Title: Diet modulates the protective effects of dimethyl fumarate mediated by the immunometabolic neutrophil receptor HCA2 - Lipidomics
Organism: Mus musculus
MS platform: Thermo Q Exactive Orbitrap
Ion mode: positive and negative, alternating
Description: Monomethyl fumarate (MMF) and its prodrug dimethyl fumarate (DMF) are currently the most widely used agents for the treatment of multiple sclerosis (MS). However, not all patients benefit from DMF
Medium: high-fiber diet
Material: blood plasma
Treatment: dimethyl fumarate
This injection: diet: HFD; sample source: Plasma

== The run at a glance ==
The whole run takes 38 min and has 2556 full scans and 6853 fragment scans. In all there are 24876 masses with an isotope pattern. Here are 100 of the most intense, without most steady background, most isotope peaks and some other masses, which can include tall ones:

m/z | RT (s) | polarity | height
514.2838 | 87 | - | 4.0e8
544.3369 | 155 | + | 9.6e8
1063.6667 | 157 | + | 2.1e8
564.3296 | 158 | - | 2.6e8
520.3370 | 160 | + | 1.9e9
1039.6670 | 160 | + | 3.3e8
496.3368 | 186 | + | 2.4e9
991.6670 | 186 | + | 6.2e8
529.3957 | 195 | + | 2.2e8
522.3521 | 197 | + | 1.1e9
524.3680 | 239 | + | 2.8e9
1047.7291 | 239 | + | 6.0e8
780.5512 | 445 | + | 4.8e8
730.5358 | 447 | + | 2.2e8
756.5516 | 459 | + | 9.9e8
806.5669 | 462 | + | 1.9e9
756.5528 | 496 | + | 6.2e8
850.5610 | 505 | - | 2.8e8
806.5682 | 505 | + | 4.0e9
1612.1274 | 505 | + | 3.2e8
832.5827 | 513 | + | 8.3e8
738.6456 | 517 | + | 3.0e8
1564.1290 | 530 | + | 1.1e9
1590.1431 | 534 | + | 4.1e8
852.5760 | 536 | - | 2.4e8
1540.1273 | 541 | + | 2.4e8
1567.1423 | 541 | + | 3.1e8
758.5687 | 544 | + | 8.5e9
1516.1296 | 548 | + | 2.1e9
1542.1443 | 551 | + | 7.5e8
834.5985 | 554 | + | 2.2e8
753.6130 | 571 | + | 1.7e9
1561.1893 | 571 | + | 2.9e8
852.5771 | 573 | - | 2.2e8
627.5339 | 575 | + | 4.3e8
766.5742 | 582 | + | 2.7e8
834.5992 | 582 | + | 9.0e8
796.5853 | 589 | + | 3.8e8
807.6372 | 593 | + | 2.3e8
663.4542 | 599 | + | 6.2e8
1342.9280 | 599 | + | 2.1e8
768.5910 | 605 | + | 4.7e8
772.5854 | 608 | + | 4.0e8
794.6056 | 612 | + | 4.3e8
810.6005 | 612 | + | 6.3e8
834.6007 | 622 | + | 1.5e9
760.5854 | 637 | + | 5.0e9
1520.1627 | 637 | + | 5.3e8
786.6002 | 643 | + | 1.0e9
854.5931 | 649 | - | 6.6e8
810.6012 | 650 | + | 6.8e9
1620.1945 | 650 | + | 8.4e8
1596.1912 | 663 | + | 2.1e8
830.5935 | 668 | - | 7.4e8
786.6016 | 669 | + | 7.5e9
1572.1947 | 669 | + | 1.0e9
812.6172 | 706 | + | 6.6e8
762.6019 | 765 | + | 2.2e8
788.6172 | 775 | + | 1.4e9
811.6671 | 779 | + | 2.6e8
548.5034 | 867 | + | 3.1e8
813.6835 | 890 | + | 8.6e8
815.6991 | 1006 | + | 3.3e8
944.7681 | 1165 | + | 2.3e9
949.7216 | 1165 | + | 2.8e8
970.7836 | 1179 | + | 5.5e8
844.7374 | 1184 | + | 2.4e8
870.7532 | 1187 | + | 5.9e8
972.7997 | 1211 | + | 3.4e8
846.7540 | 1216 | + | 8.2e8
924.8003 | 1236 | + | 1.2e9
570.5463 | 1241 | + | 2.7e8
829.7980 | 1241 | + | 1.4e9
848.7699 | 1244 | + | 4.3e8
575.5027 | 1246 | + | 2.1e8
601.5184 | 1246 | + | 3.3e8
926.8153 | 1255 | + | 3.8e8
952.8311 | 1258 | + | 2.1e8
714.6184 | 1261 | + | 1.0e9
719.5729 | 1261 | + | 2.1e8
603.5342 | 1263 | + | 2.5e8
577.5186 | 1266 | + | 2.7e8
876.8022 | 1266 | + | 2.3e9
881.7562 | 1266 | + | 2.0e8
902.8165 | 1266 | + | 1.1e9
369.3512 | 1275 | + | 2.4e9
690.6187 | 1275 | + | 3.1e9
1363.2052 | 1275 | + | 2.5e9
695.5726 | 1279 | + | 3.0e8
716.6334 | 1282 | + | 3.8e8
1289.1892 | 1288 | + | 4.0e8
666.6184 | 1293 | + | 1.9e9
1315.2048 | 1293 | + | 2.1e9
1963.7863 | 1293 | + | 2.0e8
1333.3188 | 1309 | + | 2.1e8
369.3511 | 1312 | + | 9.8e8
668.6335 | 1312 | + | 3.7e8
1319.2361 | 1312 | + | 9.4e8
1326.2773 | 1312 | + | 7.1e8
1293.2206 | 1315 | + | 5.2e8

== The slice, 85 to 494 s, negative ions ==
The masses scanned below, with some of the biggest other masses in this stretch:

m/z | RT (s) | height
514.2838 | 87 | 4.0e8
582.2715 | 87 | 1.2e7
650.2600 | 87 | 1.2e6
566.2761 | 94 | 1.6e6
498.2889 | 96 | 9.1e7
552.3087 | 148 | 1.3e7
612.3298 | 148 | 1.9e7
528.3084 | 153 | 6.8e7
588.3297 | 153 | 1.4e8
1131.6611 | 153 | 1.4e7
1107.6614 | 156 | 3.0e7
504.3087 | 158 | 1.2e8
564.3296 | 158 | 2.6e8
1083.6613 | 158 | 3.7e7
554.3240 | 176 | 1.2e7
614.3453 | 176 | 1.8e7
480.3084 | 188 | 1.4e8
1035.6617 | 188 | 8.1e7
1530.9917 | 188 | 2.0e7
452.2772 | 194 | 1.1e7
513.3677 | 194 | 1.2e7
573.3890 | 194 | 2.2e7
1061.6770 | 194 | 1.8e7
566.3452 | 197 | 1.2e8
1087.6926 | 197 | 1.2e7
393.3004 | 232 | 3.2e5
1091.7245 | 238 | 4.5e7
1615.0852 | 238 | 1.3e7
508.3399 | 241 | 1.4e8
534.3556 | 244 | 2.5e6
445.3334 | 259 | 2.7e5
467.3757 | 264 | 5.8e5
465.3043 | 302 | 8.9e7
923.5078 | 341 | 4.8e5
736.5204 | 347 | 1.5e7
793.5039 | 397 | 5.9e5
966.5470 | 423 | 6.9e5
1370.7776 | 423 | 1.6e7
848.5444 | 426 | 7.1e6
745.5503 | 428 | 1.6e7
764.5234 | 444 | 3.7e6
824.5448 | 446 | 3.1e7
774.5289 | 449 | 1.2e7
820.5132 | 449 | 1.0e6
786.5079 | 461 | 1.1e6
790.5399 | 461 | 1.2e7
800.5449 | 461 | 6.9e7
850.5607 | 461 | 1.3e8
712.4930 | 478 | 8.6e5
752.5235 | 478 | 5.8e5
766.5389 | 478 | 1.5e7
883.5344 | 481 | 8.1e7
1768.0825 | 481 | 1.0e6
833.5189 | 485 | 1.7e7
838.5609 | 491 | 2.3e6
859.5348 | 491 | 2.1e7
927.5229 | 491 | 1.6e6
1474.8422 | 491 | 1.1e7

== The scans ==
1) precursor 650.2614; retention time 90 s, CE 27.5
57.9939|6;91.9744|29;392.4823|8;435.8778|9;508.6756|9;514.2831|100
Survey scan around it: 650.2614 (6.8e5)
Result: Formula candidates: C35H40NO11-, score 0.12.

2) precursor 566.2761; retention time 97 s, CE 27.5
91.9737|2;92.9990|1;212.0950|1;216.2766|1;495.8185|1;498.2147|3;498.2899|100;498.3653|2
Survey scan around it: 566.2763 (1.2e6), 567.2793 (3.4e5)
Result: Formula candidates: C32H40NO8-, score 0.57; C29H44NO8S-, score 0.10. The first would be C32H41NO8 as [M-H]-.

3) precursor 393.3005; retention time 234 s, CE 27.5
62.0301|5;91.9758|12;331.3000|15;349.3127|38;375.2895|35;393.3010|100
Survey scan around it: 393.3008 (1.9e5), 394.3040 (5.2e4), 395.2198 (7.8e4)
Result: Fragment formulas: 375.2895 C24H39O3-, 349.3127 C23H41O2-, 331.3000 C23H39O-. Likely formula C24H42O4 ([M-H]-, ion C24H41O4-). (p = 0.96)

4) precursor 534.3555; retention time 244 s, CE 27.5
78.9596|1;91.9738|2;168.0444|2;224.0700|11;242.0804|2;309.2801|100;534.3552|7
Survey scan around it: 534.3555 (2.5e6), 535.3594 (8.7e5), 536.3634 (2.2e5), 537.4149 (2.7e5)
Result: The ion is C27H53NO7P-. (p = 0.94)

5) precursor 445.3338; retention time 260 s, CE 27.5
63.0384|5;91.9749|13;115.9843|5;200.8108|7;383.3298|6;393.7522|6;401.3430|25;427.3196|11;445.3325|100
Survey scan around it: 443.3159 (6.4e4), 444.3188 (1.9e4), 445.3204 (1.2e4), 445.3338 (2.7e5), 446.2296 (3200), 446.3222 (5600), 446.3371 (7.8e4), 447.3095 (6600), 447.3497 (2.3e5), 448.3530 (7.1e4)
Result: Peaks explained: 427.3196 C28H43O3-, 401.3430 C27H45O2-. Best ion formula, uncertain: C28H45O4-.

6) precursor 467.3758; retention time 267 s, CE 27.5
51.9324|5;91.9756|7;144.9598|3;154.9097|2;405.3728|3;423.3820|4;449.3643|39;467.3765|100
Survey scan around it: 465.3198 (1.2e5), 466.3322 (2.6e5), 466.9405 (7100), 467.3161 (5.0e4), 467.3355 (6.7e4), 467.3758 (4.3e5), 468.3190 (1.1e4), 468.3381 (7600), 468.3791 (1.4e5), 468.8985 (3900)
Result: Assigned product ions: 449.3643 C28H49O4-, 405.3728 C27H49O2-. Likely formula C28H52O5 ([M-H]-, ion C28H51O5-). (p = 0.94).
Candidates for C28H52O5 [M-H]-, with the chance of each:
  11-oxooctacosanedioic acid, O=C(O)CCCCCCCCCCCCCCCCC(=O)CCCCCCCCCC(=O)O, p=0.08
  none of these, p=0.92

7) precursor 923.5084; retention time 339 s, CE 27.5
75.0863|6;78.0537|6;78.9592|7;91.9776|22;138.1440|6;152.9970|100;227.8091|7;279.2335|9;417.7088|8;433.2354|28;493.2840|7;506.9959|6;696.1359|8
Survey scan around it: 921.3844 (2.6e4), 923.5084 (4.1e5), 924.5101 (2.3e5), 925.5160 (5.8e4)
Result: Fragments: 433.2354 C21H38O7P-, 279.2335 C18H31O2-, 152.9970 C3H6O5P-, 78.9592 O3P-. [M-H]- of C45H82O15P2: DLCL 36:4, CCCCCC=CC=CCCCCCCCCC(=O)OCC(O)COP(=O)(O)OCC(O)COP(=O)(O)OCC(O)COC(=O)CCCCCCCCC=CC=CCCCCC, or an isomer much like it. (p = 0.94).
Candidates for C45H82O15P2 [M-H]-, with the chance of each:
  DLCL 36:4, CCCCCC=CC=CCCCCCCCCC(=O)OCC(O)COP(=O)(O)OCC(O)COP(=O)(O)OCC(O)COC(=O)CCCCCCCCC=CC=CCCCCC, p=0.40
  none of these, p=0.60

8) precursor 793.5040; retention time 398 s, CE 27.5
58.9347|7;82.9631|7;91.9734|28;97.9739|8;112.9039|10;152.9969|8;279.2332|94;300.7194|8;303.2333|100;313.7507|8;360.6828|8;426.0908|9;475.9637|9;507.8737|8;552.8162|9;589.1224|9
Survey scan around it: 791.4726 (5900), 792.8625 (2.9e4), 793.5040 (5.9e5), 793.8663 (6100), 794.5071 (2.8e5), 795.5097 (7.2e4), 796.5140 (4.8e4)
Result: Peaks explained: 303.2333 C20H31O2-, 279.2332 C18H31O2-. phosphatidylglycerol (or its isomer BMP); PG 18:2_20:4; C44H75O10P; [M-H]-.

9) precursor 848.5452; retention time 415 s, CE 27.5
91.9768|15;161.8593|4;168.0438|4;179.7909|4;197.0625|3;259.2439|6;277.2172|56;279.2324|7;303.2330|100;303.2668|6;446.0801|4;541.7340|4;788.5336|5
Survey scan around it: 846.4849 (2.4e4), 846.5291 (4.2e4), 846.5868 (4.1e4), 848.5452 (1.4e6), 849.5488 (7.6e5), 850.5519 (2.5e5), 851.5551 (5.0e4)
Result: Peaks explained: 303.2330 C20H31O2-, 279.2324 C18H31O2-, 277.2172 C18H29O2-, 259.2439 C19H31-. The fragments point to phosphatidylcholine: PC 18:3_20:4, C46H78NO8P, [M+HCOO]-.

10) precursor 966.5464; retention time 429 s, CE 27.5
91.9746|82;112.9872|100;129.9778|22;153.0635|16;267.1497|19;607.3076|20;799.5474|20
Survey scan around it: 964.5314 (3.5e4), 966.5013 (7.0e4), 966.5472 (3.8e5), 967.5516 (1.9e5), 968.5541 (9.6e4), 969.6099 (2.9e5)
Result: Best ion formula, uncertain: C52H82NNaO12P-. This ion alone may not settle the call. (p = 0.78)

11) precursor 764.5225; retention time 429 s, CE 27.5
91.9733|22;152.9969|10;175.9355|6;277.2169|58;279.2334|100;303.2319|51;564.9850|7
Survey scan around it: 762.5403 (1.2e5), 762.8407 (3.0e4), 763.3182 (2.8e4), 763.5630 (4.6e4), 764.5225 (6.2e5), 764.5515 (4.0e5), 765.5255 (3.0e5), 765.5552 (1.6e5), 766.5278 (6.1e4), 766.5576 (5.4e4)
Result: Assigned ions: 303.2319 C20H31O2-, 279.2334 C18H31O2-, 277.2169 C18H29O2-, 152.9969 C3H6O5P-. Likely formula C43H76NO8P ([M-H]-, ion C43H75NO8P-). (p = 0.98) Likely class: Glycerophospholipids.

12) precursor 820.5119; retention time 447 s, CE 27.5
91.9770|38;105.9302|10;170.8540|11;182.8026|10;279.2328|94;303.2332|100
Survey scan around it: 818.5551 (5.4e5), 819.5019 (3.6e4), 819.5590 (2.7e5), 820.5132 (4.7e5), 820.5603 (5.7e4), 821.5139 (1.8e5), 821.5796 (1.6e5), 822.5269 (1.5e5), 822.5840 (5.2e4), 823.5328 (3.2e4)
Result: A weak lead: PE 38:7, C43H72NO8P, [M+CH3COO]-. This ion alone may not settle the call. (p = 0.60)

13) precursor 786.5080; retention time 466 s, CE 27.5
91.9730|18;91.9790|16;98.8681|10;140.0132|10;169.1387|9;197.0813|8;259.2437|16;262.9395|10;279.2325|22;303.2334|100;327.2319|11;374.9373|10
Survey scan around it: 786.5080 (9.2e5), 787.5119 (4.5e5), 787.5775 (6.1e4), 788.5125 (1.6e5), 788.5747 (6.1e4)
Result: Assigned ions: 303.2334 C20H31O2-, 279.2325 C18H31O2-, 259.2437 C19H31-, 140.0132 C2H7NO4P-. phosphatidylethanolamine; PE 20:4_20:4; C45H74NO8P; [M-H]-. Double-bond positions are not determined.

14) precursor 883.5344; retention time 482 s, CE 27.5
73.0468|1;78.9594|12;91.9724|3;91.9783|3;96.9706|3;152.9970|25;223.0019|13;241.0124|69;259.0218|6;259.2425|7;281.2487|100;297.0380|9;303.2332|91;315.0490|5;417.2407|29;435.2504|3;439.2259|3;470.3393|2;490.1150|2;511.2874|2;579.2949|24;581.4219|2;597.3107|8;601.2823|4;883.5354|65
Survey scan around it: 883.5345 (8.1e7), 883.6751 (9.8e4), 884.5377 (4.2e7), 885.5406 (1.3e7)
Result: Assigned ions: 417.2407 C21H38O6P-, 303.2332 C20H31O2-, 281.2487 C18H33O2-, 241.0124 C6H10O8P-. phosphatidylinositol; PI 18:1_20:4; C47H81O13P; [M-H]-.

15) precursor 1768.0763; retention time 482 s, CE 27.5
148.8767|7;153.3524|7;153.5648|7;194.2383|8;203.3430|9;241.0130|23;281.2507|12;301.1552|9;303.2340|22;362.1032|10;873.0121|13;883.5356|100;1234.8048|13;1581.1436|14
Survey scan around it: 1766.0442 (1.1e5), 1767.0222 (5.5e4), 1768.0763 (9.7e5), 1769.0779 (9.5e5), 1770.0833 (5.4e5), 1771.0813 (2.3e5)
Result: Elutes with scan 14, and the two masses fit one molecule, C47H81O13P, as [M-H]- there and [2M-H]- here. The ion is then C94H161O26P2-.

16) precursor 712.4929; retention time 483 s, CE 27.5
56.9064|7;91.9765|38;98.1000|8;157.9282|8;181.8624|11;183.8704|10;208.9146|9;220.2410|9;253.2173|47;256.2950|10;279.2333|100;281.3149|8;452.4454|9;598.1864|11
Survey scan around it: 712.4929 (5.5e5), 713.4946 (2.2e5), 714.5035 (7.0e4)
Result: Formula candidates: C39H71NO8P-, score 0.62; C46H66NO5-, score 0.19. The first would be C39H72NO8P as [M-H]-.

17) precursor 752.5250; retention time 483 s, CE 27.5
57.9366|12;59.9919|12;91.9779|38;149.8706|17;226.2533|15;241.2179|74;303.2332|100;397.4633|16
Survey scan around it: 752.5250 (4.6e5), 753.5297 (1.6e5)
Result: Fragments: 303.2332 C20H31O2-, 241.2179 C15H29O2-. The ion is C42H75NO8P-. (p = 0.92). Likely class: Glycerophospholipids.
Candidates for C42H76NO8P [M-H]-, with the chance of each:
  CCC=CCC=CCC=CCC=CCCCCCCC(=O)OC(COC(=O)CCCCCCCCCCCCCC)COP(=O)(O)OCCN(C)C, p=0.07
  CCCCCC=CCC=CCC=CCC=CCCCC(=O)OCC(COP(=O)(O)OCCN(C)C)OC(=O)CCCCCCCCCCCCCC, p=0.04
  none of these, p=0.89

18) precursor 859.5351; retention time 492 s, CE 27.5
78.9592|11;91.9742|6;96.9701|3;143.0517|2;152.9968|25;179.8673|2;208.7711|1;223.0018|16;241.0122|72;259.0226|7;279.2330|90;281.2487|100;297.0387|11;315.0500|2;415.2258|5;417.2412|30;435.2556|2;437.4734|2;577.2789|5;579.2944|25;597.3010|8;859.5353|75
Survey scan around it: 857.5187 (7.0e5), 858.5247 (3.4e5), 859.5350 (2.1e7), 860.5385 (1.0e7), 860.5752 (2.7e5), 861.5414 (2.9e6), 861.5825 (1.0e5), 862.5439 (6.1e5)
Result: Fragment formulas: 579.2944 C27H48O11P-, 417.2412 C21H38O6P-, 281.2487 C18H33O2-, 279.2330 C18H31O2-, 241.0122 C6H10O8P-, 152.9968 C3H6O5P-. PI 18:1_18:2, C45H81O13P, [M-H]-; phosphatidylinositol by its class-specific fragments.

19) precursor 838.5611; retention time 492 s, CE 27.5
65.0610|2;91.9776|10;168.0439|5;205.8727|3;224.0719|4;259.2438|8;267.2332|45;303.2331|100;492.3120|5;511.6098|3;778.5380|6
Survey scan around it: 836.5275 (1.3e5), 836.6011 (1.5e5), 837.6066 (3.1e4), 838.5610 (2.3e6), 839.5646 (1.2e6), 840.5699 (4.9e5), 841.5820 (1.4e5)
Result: [M+HCOO]- of PC 17:1_20:4, C45H80NO8P (rule-based lipid annotation).

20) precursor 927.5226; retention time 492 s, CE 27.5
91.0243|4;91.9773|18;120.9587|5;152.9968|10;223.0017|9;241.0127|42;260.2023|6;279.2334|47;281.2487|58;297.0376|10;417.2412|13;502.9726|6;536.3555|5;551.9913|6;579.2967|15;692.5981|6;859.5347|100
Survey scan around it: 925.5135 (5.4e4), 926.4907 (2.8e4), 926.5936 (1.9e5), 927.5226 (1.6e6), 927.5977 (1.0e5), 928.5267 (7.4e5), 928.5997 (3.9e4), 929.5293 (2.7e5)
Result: Appears at about the same time as scan 18, and together they fit one molecule, C45H81O13P, as [M-H]- there and [M-H+HCOONa]- here. Lipid PI 36:3 (C45H81O13P, [M-H+HCOONa]-); chains and positions are not fixed. This ion alone may not settle the call. (p = 0.92)

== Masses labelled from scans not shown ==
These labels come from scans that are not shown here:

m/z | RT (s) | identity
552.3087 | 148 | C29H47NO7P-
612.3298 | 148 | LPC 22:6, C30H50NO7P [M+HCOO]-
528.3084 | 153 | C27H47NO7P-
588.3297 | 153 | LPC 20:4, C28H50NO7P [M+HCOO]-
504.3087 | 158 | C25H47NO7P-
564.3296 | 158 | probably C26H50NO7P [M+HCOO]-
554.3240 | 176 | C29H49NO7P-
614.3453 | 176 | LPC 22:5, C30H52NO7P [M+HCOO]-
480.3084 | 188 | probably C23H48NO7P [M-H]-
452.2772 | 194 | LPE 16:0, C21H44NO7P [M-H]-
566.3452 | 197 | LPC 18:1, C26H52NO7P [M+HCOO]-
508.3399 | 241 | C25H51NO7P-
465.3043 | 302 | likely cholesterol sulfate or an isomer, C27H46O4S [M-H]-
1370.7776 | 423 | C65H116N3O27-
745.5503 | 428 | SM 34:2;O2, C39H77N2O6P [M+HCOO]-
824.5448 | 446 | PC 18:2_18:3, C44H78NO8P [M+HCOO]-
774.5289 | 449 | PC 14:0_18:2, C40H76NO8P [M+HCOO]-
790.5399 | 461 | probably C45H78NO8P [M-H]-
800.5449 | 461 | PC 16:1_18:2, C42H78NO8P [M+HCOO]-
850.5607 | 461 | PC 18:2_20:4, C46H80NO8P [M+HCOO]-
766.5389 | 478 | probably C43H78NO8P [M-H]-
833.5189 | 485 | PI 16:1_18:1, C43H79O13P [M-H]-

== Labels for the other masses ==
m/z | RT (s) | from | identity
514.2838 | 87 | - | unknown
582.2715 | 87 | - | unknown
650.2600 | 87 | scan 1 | unknown
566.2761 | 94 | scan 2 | unknown
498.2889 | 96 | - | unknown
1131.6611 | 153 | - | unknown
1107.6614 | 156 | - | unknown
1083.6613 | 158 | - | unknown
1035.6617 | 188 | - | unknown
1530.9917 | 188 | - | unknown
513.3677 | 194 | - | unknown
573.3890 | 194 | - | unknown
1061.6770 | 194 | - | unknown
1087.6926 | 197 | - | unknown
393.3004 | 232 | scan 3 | probably C24H42O4 [M-H]-
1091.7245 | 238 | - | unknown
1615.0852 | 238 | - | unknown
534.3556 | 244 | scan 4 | C27H53NO7P-
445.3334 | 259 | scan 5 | tentatively C28H45O4-
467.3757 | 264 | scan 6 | probably C28H52O5 [M-H]-
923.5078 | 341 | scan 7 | DLCL 36:4 or an isomer, C45H82O15P2 [M-H]-
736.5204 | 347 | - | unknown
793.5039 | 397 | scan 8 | PG 18:2_20:4 or its isomer BMP, C44H75O10P [M-H]-
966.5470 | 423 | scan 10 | tentatively C52H82NNaO12P-
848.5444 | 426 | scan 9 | PC 18:3_20:4, C46H78NO8P [M+HCOO]-
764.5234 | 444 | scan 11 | probably C43H76NO8P [M-H]-
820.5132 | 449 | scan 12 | tentatively PE 38:7, C43H72NO8P [M+CH3COO]-
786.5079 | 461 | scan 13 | PE 20:4_20:4, C45H74NO8P [M-H]-
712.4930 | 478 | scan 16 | unknown
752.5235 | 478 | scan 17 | C42H75NO8P-
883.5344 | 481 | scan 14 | PI 18:1_20:4, C47H81O13P [M-H]-
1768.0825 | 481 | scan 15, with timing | probably [2M-H]- of the molecule that gives 883.5344 (PI 18:1_20:4)
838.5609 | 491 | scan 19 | PC 17:1_20:4, C45H80NO8P [M+HCOO]-
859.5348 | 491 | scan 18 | PI 18:1_18:2, C45H81O13P [M-H]-
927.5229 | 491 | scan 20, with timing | probably [M-H+HCOONa]- of the molecule that gives 859.5348 (PI 18:1_18:2)
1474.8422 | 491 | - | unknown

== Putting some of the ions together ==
- At 481 s, 2 masses probably come from one molecule, PI 18:1_20:4 (C47H81O13P): 883.5344 [M-H]- and 1768.0825 [2M-H]-.
- At 491 s, 2 masses probably come from one molecule, PI 18:1_18:2 (C45H81O13P): 859.5348 [M-H]- and 927.5229 [M-H+HCOONa]-.